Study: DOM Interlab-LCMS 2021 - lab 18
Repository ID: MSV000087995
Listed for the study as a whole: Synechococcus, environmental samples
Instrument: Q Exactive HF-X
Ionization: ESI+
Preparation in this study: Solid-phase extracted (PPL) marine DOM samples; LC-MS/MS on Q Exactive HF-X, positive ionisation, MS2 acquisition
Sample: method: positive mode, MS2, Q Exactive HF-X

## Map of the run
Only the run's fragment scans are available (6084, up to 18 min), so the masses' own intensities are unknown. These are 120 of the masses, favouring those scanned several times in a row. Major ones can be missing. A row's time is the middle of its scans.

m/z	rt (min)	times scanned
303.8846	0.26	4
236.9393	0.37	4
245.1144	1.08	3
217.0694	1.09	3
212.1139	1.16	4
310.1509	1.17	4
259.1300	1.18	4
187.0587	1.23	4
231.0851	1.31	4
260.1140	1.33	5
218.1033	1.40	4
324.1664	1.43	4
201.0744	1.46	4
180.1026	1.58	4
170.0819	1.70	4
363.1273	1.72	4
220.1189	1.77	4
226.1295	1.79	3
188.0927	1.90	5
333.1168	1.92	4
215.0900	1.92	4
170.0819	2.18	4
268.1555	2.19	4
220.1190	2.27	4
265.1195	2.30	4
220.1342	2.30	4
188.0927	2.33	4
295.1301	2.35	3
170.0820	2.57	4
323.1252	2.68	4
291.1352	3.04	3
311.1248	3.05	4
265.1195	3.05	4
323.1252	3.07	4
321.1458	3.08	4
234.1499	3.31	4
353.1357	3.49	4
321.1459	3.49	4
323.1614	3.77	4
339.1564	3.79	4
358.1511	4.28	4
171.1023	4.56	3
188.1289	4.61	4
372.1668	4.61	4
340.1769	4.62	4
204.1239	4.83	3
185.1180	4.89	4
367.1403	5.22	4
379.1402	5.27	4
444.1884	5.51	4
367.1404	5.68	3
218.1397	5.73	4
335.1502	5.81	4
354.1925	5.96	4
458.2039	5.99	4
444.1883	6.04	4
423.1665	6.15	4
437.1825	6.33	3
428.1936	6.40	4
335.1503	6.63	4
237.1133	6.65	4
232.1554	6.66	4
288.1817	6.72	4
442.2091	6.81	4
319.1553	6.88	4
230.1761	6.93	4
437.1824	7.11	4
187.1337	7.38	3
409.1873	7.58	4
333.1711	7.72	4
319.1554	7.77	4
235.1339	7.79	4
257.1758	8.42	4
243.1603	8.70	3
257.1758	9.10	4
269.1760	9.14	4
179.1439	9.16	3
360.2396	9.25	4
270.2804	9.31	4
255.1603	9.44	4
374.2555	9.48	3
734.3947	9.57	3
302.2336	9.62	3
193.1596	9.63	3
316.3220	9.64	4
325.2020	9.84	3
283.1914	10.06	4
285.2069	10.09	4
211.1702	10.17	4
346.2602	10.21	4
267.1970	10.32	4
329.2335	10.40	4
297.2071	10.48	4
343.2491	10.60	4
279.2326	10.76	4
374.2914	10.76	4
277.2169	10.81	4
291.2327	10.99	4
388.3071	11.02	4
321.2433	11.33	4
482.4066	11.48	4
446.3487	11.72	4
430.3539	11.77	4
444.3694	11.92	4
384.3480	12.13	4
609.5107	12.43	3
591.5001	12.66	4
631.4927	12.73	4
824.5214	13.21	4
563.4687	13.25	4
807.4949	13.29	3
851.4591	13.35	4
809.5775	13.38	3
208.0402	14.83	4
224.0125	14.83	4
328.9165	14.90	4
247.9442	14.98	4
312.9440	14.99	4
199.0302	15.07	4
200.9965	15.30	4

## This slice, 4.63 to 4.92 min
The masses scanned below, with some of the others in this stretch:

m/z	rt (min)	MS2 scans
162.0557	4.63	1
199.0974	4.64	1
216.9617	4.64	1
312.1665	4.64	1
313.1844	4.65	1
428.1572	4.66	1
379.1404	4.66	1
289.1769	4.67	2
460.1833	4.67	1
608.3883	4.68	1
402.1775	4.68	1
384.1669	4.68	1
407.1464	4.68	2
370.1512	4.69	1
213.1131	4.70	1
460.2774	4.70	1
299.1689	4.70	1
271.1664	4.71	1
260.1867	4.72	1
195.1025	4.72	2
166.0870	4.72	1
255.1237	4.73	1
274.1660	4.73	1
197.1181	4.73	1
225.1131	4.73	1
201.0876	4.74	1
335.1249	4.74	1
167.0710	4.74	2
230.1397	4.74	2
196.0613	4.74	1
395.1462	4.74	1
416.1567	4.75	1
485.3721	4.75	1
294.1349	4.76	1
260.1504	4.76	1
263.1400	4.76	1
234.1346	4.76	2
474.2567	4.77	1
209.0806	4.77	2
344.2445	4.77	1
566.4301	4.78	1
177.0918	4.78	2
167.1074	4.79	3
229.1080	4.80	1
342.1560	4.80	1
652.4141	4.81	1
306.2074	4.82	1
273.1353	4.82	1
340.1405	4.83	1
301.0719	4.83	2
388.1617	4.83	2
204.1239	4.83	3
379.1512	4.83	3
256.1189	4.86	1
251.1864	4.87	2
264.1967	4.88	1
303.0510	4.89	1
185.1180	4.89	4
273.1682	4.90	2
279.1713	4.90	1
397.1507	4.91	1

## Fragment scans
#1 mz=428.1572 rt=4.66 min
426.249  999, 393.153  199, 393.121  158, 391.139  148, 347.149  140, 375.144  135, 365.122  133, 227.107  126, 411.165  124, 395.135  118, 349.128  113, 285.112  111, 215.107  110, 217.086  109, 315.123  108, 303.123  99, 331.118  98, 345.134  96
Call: Ion formula probably C19H26NO10+.

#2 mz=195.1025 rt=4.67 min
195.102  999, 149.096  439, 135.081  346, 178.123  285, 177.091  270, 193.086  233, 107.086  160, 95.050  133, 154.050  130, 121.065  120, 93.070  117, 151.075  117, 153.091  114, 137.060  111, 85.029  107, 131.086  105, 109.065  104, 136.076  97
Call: Likely formula C11H14O3 ([M+H]+, ion C11H15O3+). (p = 0.94).
Assigned peaks:
85.029 C4H5O2+ (loss of C7H10O)
93.070 C7H9+ (loss of C4H6O3)
95.050 C6H7O+ (loss of C5H8O2)
107.086 C8H11+ (loss of C3H4O3)
109.065 C7H9O+ (loss of C4H6O2)
121.065 C8H9O+ (loss of C3H6O2)
131.086 C10H11+ (loss of CH2O2 + H2O)
135.081 C9H11O+ (loss of C2H4O2)
137.060 C8H9O2+ (loss of C3H6O)
149.096 C10H13O+ (loss of CH2O2)
151.075 C9H11O2+ (loss of C2H4O)
153.091 C9H13O2+ (loss of C2H2O)
177.091 C11H13O2+ (loss of H2O)
195.102 C11H15O3+ precursor

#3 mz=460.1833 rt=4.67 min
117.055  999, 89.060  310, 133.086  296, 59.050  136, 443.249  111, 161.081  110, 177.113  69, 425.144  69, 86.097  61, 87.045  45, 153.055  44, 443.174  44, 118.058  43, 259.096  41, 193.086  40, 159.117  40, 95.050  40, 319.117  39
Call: Candidate ion formulas, none certain: C20H30NO11+, score 0.85. Under C20H30NO11+: peaks explained: 425.144 C20H25O10+, 193.086 C11H13O3+, 177.113 C8H17O4+, 161.081 C7H13O4+, 153.055 C8H9O3+, 133.086 C6H13O3+, 117.055 C5H9O3+, 89.060 C4H9O2+, 87.045 C4H7O2+, 59.050 C3H7O+.

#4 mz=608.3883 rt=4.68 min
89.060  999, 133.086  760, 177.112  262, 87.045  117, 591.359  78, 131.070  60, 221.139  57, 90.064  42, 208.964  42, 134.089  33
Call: Tentative: HO-PEG13-OH (C26H54O14, [M+NH4]+), O(CCOCCOCCO)CCOCCOCCOCCOCCOCCOCCOCCOCCOCCO, or a close isomer.
Assigned peaks:
87.045 C4H7O2+
89.060 C4H9O2+
133.086 C6H13O3+
177.112 C8H17O4+
221.139 C10H21O5+

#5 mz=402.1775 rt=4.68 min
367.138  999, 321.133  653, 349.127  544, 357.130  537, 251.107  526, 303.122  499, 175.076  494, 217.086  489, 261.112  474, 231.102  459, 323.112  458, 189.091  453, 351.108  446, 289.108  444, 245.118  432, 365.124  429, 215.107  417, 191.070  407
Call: Ion formula probably C18H28NO9+. (p = 0.57).
Assigned peaks:
175.076 C11H11O2+
189.091 C12H13O2+
191.070 C11H11O3+
215.107 C14H15O2+
217.086 C13H13O3+
245.118 C15H17O3+
251.107 C17H15O2+
261.112 C15H17O4+
289.108 C16H17O5+
321.133 C17H21O6+
323.112 C16H19O7+
367.138 C18H23O8+ (loss of H2O + NH3)

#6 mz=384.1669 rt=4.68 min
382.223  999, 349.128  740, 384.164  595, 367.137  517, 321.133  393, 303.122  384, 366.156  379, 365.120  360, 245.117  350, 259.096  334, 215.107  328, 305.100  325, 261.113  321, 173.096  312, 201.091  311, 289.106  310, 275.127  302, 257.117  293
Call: Mass differences fit H2O to 366.156.

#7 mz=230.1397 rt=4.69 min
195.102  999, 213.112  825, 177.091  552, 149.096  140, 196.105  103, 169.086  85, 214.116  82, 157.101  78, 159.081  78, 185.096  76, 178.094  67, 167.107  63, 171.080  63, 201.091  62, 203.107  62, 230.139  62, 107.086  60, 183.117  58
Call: Likely formula C11H16O4 ([M+NH4]+, ion C11H20NO4+). (p = 0.98).
Assigned peaks:
107.086 C8H11+ (loss of C3H9NO4)
149.096 C10H13O+
159.081 C11H11O+
167.107 C10H15O2+ (loss of CH5NO2)
169.086 C9H13O3+ (loss of C2H7NO)
177.091 C11H13O2+ (loss of 2 H2O + NH3)
195.102 C11H15O3+ (loss of H2O + NH3)
213.112 C11H17O4+ (loss of NH3)
230.139 C11H20NO4+ precursor

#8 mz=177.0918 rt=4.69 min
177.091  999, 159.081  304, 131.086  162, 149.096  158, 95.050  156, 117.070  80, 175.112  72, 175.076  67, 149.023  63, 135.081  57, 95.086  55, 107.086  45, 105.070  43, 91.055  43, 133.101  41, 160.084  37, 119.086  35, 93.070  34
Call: The ion is C11H13O2+. (p = 1.00).
Assigned peaks:
91.055 C7H7+ (loss of C4H6O2)
93.070 C7H9+ (loss of C4H4O2)
95.050 C6H7O+ (loss of C5H6O)
95.086 C7H11+ (loss of C4H2O2)
105.070 C8H9+ (loss of C3H4O2)
107.086 C8H11+ (loss of C3H2O2)
117.070 C9H9+ (loss of C2H4O2)
119.086 C9H11+ (loss of C2H2O2)
131.086 C10H11+ (loss of CH2O2)
133.101 C10H13+ (loss of CO2)
135.081 C9H11O+ (loss of C2H2O)
149.096 C10H13O+ (loss of CO)
159.081 C11H11O+ (loss of H2O)
177.091 C11H13O2+ precursor

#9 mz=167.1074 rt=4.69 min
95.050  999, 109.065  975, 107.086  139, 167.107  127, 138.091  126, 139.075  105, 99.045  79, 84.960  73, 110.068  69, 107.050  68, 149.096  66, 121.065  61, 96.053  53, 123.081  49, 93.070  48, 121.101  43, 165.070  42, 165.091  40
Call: The ion is C10H15O2+. (p = 1.00).
Assigned peaks:
93.070 C7H9+ (loss of C3H6O2)
95.050 C6H7O+ (loss of C4H8O)
99.045 C5H7O2+ (loss of C5H8)
107.050 C7H7O+ (loss of C3H8O)
107.086 C8H11+ (loss of C2H4O2)
109.065 C7H9O+ (loss of C3H6O)
121.065 C8H9O+ (loss of C2H6O)
121.101 C9H13+ (loss of CH2O2)
123.081 C8H11O+ (loss of C2H4O)
139.075 C8H11O2+ (loss of C2H4)
149.096 C10H13O+ (loss of H2O)
167.107 C10H15O2+ precursor

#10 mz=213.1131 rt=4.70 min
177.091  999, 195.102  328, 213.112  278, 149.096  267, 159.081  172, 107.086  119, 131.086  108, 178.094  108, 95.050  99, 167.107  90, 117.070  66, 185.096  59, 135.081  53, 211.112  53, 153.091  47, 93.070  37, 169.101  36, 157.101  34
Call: The ion is C11H17O4+. (p = 1.00).
Assigned peaks:
95.050 C6H7O+ (loss of C5H10O3)
107.086 C8H11+ (loss of C3H6O4)
117.070 C9H9+
131.086 C10H11+
135.081 C9H11O+ (loss of C2H6O3)
149.096 C10H13O+ (loss of CH2O2 + H2O)
153.091 C9H13O2+ (loss of C2H4O2)
159.081 C11H11O+ (loss of 3 H2O)
167.107 C10H15O2+ (loss of CH2O2)
177.091 C11H13O2+ (loss of 2 H2O)
195.102 C11H15O3+ (loss of H2O)
213.112 C11H17O4+ precursor

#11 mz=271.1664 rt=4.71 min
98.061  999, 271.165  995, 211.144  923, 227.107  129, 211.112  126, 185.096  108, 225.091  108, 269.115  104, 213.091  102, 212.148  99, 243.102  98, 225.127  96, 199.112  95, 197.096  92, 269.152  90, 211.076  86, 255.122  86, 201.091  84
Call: The ion is C13H23N2O4+. Another ion of the same compound would help confirm this. (p = 0.93).
Assigned peaks:
98.061 C5H8NO+ (loss of C8H15NO3)
211.144 C11H19N2O2+ (loss of C2H4O2)
271.165 C13H23N2O4+ precursor

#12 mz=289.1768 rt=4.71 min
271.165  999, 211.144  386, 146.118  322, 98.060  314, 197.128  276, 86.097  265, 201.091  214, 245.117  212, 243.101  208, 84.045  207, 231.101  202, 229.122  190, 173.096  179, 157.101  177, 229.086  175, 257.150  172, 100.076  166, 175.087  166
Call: Likely formula C13H24N2O5 ([M+H]+, ion C13H25N2O5+). A better scan would help confirm this. (p = 0.86).
Assigned peaks:
84.045 C4H6NO+
86.097 C5H12N+
98.060 C5H8NO+ (loss of C8H17NO4)
100.076 C5H10NO+ (loss of C8H15NO4)
146.118 C7H16NO2+ (loss of C6H9NO3)
157.101 C12H13+
173.096 C12H13O+
175.087 C10H11N2O+
197.128 C10H17N2O2+ (loss of C3H8O3)
211.144 C11H19N2O2+ (loss of C2H6O3)
257.150 C12H21N2O4+ (loss of CH4O)
271.165 C13H23N2O4+ (loss of H2O)

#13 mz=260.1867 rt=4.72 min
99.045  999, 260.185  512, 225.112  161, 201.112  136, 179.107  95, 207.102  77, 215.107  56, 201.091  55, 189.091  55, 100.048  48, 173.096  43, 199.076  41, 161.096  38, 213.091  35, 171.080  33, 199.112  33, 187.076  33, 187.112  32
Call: The ion is C13H26NO4+. (p = 0.99).
Assigned peaks:
99.045 C5H7O2+ (loss of C8H19NO2)
179.107 C11H15O2+
201.112 C10H17O4+ (loss of C3H9N)
260.185 C13H26NO4+ precursor

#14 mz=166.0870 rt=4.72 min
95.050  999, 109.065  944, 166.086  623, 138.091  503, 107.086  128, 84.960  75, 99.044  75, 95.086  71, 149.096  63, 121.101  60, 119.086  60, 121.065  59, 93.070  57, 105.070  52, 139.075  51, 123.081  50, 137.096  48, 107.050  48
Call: The ion is C9H12NO2+. (p = 0.99).
Assigned peaks:
93.070 C7H9+ (loss of C2H3NO2)
95.050 C6H7O+ (loss of C3H5NO)
95.086 C7H11+ (loss of C2HNO2)
99.044 C5H7O2+ (loss of C4H5N)
105.070 C8H9+ (loss of CH3NO2)
107.050 C7H7O+ (loss of C2H5NO)
107.086 C8H11+ (loss of CHNO2)
109.065 C7H9O+ (loss of C2H3NO)
121.065 C8H9O+ (loss of CH3NO)
123.081 C8H11O+ (loss of HNCO)
138.091 C8H12NO+ (loss of CO)
139.075 C8H11O2+ (loss of HCN)
166.086 C9H12NO2+ precursor

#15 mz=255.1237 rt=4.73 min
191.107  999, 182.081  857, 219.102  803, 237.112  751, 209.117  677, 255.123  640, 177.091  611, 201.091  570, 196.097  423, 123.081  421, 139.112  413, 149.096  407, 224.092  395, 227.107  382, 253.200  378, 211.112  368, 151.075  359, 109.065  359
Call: Likely formula C13H18O5 ([M+H]+, ion C13H19O5+). (p = 0.93).
Assigned peaks:
109.065 C7H9O+ (loss of C6H10O4)
123.081 C8H11O+ (loss of C5H8O4)
139.112 C9H15O+ (loss of C4H4O4)
149.096 C10H13O+ (loss of C3H6O4)
151.075 C9H11O2+ (loss of C4H8O3)
177.091 C11H13O2+ (loss of C2H6O3)
191.107 C12H15O2+ (loss of CH2O2 + H2O)
201.091 C13H13O2+ (loss of 3 H2O)
209.117 C12H17O3+ (loss of CH2O2)
219.102 C13H15O3+ (loss of 2 H2O)
237.112 C13H17O4+ (loss of H2O)
255.123 C13H19O5+ precursor

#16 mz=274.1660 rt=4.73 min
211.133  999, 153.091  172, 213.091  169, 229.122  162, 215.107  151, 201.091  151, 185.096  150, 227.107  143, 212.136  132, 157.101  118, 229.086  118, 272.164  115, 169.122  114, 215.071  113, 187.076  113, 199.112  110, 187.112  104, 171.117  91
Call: Ion formula probably C13H24NO5+.

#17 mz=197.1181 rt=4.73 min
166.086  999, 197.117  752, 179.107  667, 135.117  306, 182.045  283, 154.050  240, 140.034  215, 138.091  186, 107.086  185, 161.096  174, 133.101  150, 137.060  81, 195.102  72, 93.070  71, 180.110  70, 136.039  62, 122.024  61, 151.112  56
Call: The ion is C11H17O3+.

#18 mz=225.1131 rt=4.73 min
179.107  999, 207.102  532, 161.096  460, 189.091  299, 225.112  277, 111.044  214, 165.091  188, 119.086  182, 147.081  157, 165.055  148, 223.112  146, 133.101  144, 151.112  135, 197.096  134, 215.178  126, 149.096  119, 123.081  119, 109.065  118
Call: The ion is C12H17O4+. (p = 1.00).
Assigned peaks:
109.065 C7H9O+ (loss of C5H8O3)
111.044 C6H7O2+ (loss of C6H10O2)
119.086 C9H11+ (loss of C3H6O4)
123.081 C8H11O+ (loss of C4H6O3)
133.101 C10H13+ (loss of C2H4O4)
147.081 C10H11O+ (loss of C2H6O3)
149.096 C10H13O+ (loss of C2H4O3)
151.112 C10H15O+ (loss of C2H2O3)
161.096 C11H13O+ (loss of CH2O2 + H2O)
165.055 C9H9O3+ (loss of C3H8O)
165.091 C10H13O2+ (loss of C2H4O2)
179.107 C11H15O2+ (loss of CH2O2)
189.091 C12H13O2+ (loss of 2 H2O)
207.102 C12H15O3+ (loss of H2O)
225.112 C12H17O4+ precursor

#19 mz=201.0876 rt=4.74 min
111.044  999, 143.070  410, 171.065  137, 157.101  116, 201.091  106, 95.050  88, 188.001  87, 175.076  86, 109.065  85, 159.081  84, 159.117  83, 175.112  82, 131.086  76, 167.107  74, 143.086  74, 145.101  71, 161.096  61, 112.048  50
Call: Ion formula probably C8H13N2O4+. (p = 0.85).
Assigned peaks:
95.050 C6H7O+ (loss of C2H6N2O3)
109.065 C7H9O+ (loss of CH4N2O3)
111.044 C6H7O2+ (loss of C2H6N2O2)
143.070 C7H11O3+ (loss of CH2N2O)

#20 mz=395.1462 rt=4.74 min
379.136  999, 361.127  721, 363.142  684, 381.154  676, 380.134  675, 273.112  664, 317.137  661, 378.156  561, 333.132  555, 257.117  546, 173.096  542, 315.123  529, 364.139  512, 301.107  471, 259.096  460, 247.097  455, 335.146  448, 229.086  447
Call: Likely metal adduct ion. (p = 0.59)

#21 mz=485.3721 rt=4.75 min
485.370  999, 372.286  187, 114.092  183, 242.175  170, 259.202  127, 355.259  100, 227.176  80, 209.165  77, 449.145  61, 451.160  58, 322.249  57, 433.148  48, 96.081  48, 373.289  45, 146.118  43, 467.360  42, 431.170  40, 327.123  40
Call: Ion formula probably C25H49N4O5+. (p = 0.57).
Assigned peaks:
96.081 C6H10N+
114.092 C6H12NO+
146.118 C7H16NO2+
209.165 C12H21N2O+
227.176 C12H23N2O2+
242.175 C13H24NO3+
259.202 C13H27N2O3+
322.249 C18H32N3O2+ (loss of C7H17NO3)
355.259 C19H35N2O4+ (loss of C6H14N2O)
372.286 C19H38N3O4+ (loss of C6H11NO)
467.360 C25H47N4O4+ (loss of H2O)
485.370 C25H49N4O5+ precursor

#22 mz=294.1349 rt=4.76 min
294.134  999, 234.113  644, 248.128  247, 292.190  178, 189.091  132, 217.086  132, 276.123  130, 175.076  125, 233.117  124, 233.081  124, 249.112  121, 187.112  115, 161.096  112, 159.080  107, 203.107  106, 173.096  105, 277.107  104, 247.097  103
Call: The ion is C15H20NO5+. (p = 1.00).
Assigned peaks:
159.080 C11H11O+ (loss of C4H9NO4)
161.096 C11H13O+ (loss of C4H7NO4)
173.096 C12H13O+ (loss of C3H7NO4)
175.076 C11H11O2+ (loss of C4H9NO3)
187.112 C13H15O+ (loss of C2H5NO4)
189.091 C12H13O2+ (loss of C3H7NO3)
203.107 C13H15O2+ (loss of C2H5NO3)
217.086 C13H13O3+ (loss of C2H7NO2)
233.081 C13H13O4+ (loss of C2H7NO)
233.117 C14H17O3+ (loss of CH3NO2)
234.113 C13H16NO3+ (loss of C2H4O2)
247.097 C14H15O4+ (loss of CH5NO)
248.128 C14H18NO3+ (loss of CH2O2)
249.112 C14H17O4+ (loss of CH3NO)
276.123 C15H18NO4+ (loss of H2O)
277.107 C15H17O5+ (loss of NH3)
294.134 C15H20NO5+ precursor

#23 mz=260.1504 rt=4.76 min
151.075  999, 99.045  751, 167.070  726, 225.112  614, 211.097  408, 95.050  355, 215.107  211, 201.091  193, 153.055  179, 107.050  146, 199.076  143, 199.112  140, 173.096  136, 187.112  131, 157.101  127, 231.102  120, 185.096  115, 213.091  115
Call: Likely formula C12H18O5 ([M+NH4]+, ion C12H22NO5+). (p = 0.99).
Assigned peaks:
95.050 C6H7O+ (loss of C6H15NO4)
99.045 C5H7O2+ (loss of C7H15NO3)
107.050 C7H7O+
151.075 C9H11O2+
167.070 C9H11O3+
211.097 C11H15O4+
225.112 C12H17O4+ (loss of H2O + NH3)

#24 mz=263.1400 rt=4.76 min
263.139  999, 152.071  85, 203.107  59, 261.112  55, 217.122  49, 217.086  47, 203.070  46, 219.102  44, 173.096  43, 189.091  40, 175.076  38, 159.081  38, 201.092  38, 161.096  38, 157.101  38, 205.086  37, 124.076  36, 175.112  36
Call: Ion formula probably C14H19N2O3+. The call may need more than this one scan. (p = 0.74).
Assigned peaks:
124.076 C7H10NO+ (loss of C7H9NO2)
152.071 C8H10NO2+ (loss of C6H9NO)
157.101 C12H13+ (loss of C2H6N2O3)
159.081 C11H11O+ (loss of C3H8N2O2)
161.096 C11H13O+ (loss of C3H6N2O2)
173.096 C12H13O+ (loss of C2H6N2O2)
175.076 C11H11O2+ (loss of C3H8N2O)
175.112 C12H15O+ (loss of C2H4N2O2)
189.091 C12H13O2+ (loss of C2H6N2O)
201.092 C13H13O2+ (loss of CH6N2O)
203.070 C12H11O3+ (loss of C2H8N2)
203.107 C13H15O2+ (loss of CH4N2O)
205.086 C12H13O3+ (loss of C2H6N2)
217.086 C13H13O3+ (loss of CH6N2)
219.102 C13H15O3+ (loss of CH4N2)
263.139 C14H19N2O3+ precursor

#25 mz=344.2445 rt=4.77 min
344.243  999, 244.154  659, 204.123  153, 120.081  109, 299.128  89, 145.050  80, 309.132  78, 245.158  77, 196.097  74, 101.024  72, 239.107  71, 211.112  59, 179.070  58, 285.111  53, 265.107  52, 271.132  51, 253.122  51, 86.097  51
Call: Ion formula probably C18H34NO5+. (p = 0.57).
Assigned peaks:
86.097 C5H12N+
101.024 C4H5O3+
120.081 C8H10N+
145.050 C6H9O4+ (loss of C12H25NO)
179.070 C10H11O3+
204.123 C9H18NO4+ (loss of C9H16O)
244.154 C12H22NO4+ (loss of C6H12O)
344.243 C18H34NO5+ precursor

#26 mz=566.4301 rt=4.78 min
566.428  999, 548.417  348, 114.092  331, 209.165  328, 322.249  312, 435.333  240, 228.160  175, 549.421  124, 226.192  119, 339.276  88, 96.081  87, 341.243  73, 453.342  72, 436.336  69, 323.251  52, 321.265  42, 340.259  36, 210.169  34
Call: [M+H]+ of C30H55N5O5; best candidate, uncertain: O=C1CCCCCNC(=O)CCCCCNC(=O)CCCCCNC(=O)CCCCCNC(=O)CCCCCN1. (p = 0.57).
Structure candidates for C30H55N5O5 [M+H]+, most likely first:
O=C1CCCCCNC(=O)CCCCCNC(=O)CCCCCNC(=O)CCCCCNC(=O)CCCCCN1 (57%)
not listed (43%)
Assigned peaks:
96.081 C6H10N+
114.092 C6H12NO+
209.165 C12H21N2O+
226.192 C12H24N3O+
228.160 C12H22NO3+
322.249 C18H32N3O2+
339.276 C18H35N4O2+
340.259 C18H34N3O3+
435.333 C24H43N4O3+ (loss of C6H13NO2)
548.417 C30H54N5O4+ (loss of H2O)
566.428 C30H56N5O5+ precursor

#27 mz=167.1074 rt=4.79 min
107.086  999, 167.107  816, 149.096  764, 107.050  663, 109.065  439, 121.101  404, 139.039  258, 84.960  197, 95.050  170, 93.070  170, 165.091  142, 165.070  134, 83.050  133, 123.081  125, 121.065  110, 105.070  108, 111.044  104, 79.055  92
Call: The ion is C10H15O2+. (p = 1.00).
Assigned peaks:
79.055 C6H7+ (loss of C4H8O2)
83.050 C5H7O+ (loss of C5H8O)
93.070 C7H9+ (loss of C3H6O2)
95.050 C6H7O+ (loss of C4H8O)
105.070 C8H9+ (loss of C2H6O2)
107.050 C7H7O+ (loss of C3H8O)
107.086 C8H11+ (loss of C2H4O2)
109.065 C7H9O+ (loss of C3H6O)
111.044 C6H7O2+ (loss of C4H8)
121.065 C8H9O+ (loss of C2H6O)
121.101 C9H13+ (loss of CH2O2)
123.081 C8H11O+ (loss of C2H4O)
149.096 C10H13O+ (loss of H2O)
167.107 C10H15O2+ precursor

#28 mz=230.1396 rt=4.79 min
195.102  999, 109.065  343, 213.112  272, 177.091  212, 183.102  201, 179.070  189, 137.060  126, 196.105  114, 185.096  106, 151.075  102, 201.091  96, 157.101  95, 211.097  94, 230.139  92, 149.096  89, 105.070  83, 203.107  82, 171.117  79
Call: Likely formula C11H16O4 ([M+NH4]+, ion C11H20NO4+). (p = 1.00).
Assigned peaks:
105.070 C8H9+
109.065 C7H9O+ (loss of C4H11NO3)
137.060 C8H9O2+
149.096 C10H13O+
151.075 C9H11O2+
177.091 C11H13O2+ (loss of 2 H2O + NH3)
183.102 C10H15O3+ (loss of CH5NO)
195.102 C11H15O3+ (loss of H2O + NH3)
213.112 C11H17O4+ (loss of NH3)
230.139 C11H20NO4+ precursor

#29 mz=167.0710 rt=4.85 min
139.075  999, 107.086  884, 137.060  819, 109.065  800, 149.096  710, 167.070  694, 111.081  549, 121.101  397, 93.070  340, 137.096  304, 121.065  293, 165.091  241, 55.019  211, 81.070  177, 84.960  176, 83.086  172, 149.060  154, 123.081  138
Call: The ion is C9H11O3+. (p = 1.00).
Assigned peaks:
55.019 C3H3O+ (loss of C6H8O2)
81.070 C6H9+ (loss of C3H2O3)
83.086 C6H11+ (loss of C3O3)
93.070 C7H9+ (loss of C2H2O3)
109.065 C7H9O+ (loss of C2H2O2)
111.081 C7H11O+ (loss of C2O2)
121.065 C8H9O+ (loss of CH2O2)
123.081 C8H11O+ (loss of CO2)
137.060 C8H9O2+ (loss of CH2O)
139.075 C8H11O2+ (loss of CO)
149.060 C9H9O2+ (loss of H2O)
167.070 C9H11O3+ precursor

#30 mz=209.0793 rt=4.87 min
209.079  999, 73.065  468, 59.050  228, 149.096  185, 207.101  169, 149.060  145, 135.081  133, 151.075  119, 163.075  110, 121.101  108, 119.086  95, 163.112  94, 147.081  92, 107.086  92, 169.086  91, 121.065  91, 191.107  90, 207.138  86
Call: Ion formula probably C9H14NaO4+. (p = 0.53).
Assigned peaks:
59.050 C3H7O+ (loss of C6H7NaO3)
73.065 C4H9O+ (loss of C5H5NaO3)
107.086 C8H11+ (loss of CH3NaO4)
121.065 C8H9O+
135.081 C9H11O+
149.060 C9H9O2+
151.075 C9H11O2+
169.086 C9H13O3+ (loss of HNaO)
209.079 C9H14NaO4+ precursor

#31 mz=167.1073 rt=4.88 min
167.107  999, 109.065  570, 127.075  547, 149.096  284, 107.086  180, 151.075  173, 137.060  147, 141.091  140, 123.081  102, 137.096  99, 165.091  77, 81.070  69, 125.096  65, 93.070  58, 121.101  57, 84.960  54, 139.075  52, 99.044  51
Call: The ion is C10H15O2+. (p = 1.00).
Assigned peaks:
81.070 C6H9+ (loss of C4H6O2)
93.070 C7H9+ (loss of C3H6O2)
99.044 C5H7O2+ (loss of C5H8)
107.086 C8H11+ (loss of C2H4O2)
109.065 C7H9O+ (loss of C3H6O)
121.101 C9H13+ (loss of CH2O2)
123.081 C8H11O+ (loss of C2H4O)
125.096 C8H13O+ (loss of C2H2O)
127.075 C7H11O2+ (loss of C3H4)
137.060 C8H9O2+ (loss of C2H6)
137.096 C9H13O+ (loss of CH2O)
139.075 C8H11O2+ (loss of C2H4)
141.091 C8H13O2+ (loss of C2H2)
149.096 C10H13O+ (loss of H2O)
151.075 C9H11O2+ (loss of CH4)
167.107 C10H15O2+ precursor

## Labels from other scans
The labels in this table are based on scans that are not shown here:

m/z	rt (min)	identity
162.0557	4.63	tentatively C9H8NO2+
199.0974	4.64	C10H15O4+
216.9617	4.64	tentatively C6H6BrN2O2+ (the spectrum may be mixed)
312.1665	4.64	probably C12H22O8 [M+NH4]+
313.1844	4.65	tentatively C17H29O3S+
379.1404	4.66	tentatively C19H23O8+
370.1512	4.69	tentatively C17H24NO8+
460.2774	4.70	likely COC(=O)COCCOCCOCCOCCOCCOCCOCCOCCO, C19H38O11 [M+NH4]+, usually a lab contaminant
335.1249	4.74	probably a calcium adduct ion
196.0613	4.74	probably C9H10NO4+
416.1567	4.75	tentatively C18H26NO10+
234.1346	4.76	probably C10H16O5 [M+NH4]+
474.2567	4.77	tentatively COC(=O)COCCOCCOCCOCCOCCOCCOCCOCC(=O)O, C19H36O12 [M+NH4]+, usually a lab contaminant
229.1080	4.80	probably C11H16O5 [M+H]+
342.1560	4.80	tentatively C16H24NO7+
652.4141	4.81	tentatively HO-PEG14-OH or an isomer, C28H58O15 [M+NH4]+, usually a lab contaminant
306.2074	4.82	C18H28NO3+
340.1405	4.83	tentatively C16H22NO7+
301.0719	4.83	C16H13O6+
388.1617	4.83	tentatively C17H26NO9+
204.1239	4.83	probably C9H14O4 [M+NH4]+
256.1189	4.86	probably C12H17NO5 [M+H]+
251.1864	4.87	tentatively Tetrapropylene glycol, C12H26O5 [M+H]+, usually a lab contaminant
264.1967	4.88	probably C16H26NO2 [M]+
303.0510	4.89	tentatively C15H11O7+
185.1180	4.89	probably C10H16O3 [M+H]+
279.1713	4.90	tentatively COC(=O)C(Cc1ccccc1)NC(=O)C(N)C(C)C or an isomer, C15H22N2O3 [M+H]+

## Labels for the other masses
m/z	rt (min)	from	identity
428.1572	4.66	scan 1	tentatively C19H26NO10+
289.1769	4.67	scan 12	probably C13H24N2O5 [M+H]+
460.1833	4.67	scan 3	unknown
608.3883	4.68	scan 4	tentatively HO-PEG13-OH or an isomer, C26H54O14 [M+NH4]+, usually a lab contaminant
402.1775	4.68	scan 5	tentatively C18H28NO9+
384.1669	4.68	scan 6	unknown
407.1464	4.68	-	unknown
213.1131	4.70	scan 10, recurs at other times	C11H17O4+ (perhaps background, or a peak's tail)
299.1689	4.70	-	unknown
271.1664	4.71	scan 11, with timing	probably [M+H-H2O]+ of the molecule that gives 289.1769 (C13H24N2O5)
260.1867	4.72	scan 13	C13H26NO4+
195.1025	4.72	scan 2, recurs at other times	probably C11H14O3 [M+H]+ (perhaps background, or a peak's tail)
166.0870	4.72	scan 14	C9H12NO2+
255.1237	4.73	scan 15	probably C13H18O5 [M+H]+
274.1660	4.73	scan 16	tentatively C13H24NO5+
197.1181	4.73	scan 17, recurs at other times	probably C11H17O3+ (perhaps background, or a peak's tail)
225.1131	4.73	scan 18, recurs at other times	C12H17O4+ (perhaps background, or a peak's tail)
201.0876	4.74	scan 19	tentatively C8H13N2O4+
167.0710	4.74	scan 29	C9H11O3+
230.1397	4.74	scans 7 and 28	probably C11H16O4 [M+NH4]+
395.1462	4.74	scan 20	probably a metal adduct ion
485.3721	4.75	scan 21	tentatively C25H49N4O5+
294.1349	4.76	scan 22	C15H20NO5+
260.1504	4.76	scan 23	probably C12H18O5 [M+NH4]+
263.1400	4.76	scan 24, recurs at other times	tentatively C14H19N2O3+ (perhaps background, or a peak's tail)
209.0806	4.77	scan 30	tentatively C9H14NaO4+
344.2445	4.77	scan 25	tentatively C18H34NO5+
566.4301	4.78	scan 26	tentatively O=C1CCCCCNC(=O)CCCCCNC(=O)CCCCCNC(=O)CCCCCNC(=O)CCCCCN1, C30H55N5O5 [M+H]+, usually a lab contaminant
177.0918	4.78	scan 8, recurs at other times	C11H13O2+ (perhaps background, or a peak's tail)
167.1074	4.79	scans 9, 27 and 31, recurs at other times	C10H15O2+ (perhaps background, or a peak's tail)
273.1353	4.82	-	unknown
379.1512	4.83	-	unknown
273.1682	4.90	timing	probably [M+Na]+ of the molecule that gives 251.1864 (tentatively Tetrapropylene glycol), usually a lab contaminant
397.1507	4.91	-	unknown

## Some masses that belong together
- At 4.67 min, 2 masses probably come from one molecule, C13H24N2O5: 289.1769 [M+H]+ and 271.1664 [M+H-H2O]+.
- At 4.87 min, 2 masses probably come from one molecule, tentatively Tetrapropylene glycol (C12H26O5), usually a lab contaminant: 251.1864 [M+H]+ and 273.1682 [M+Na]+.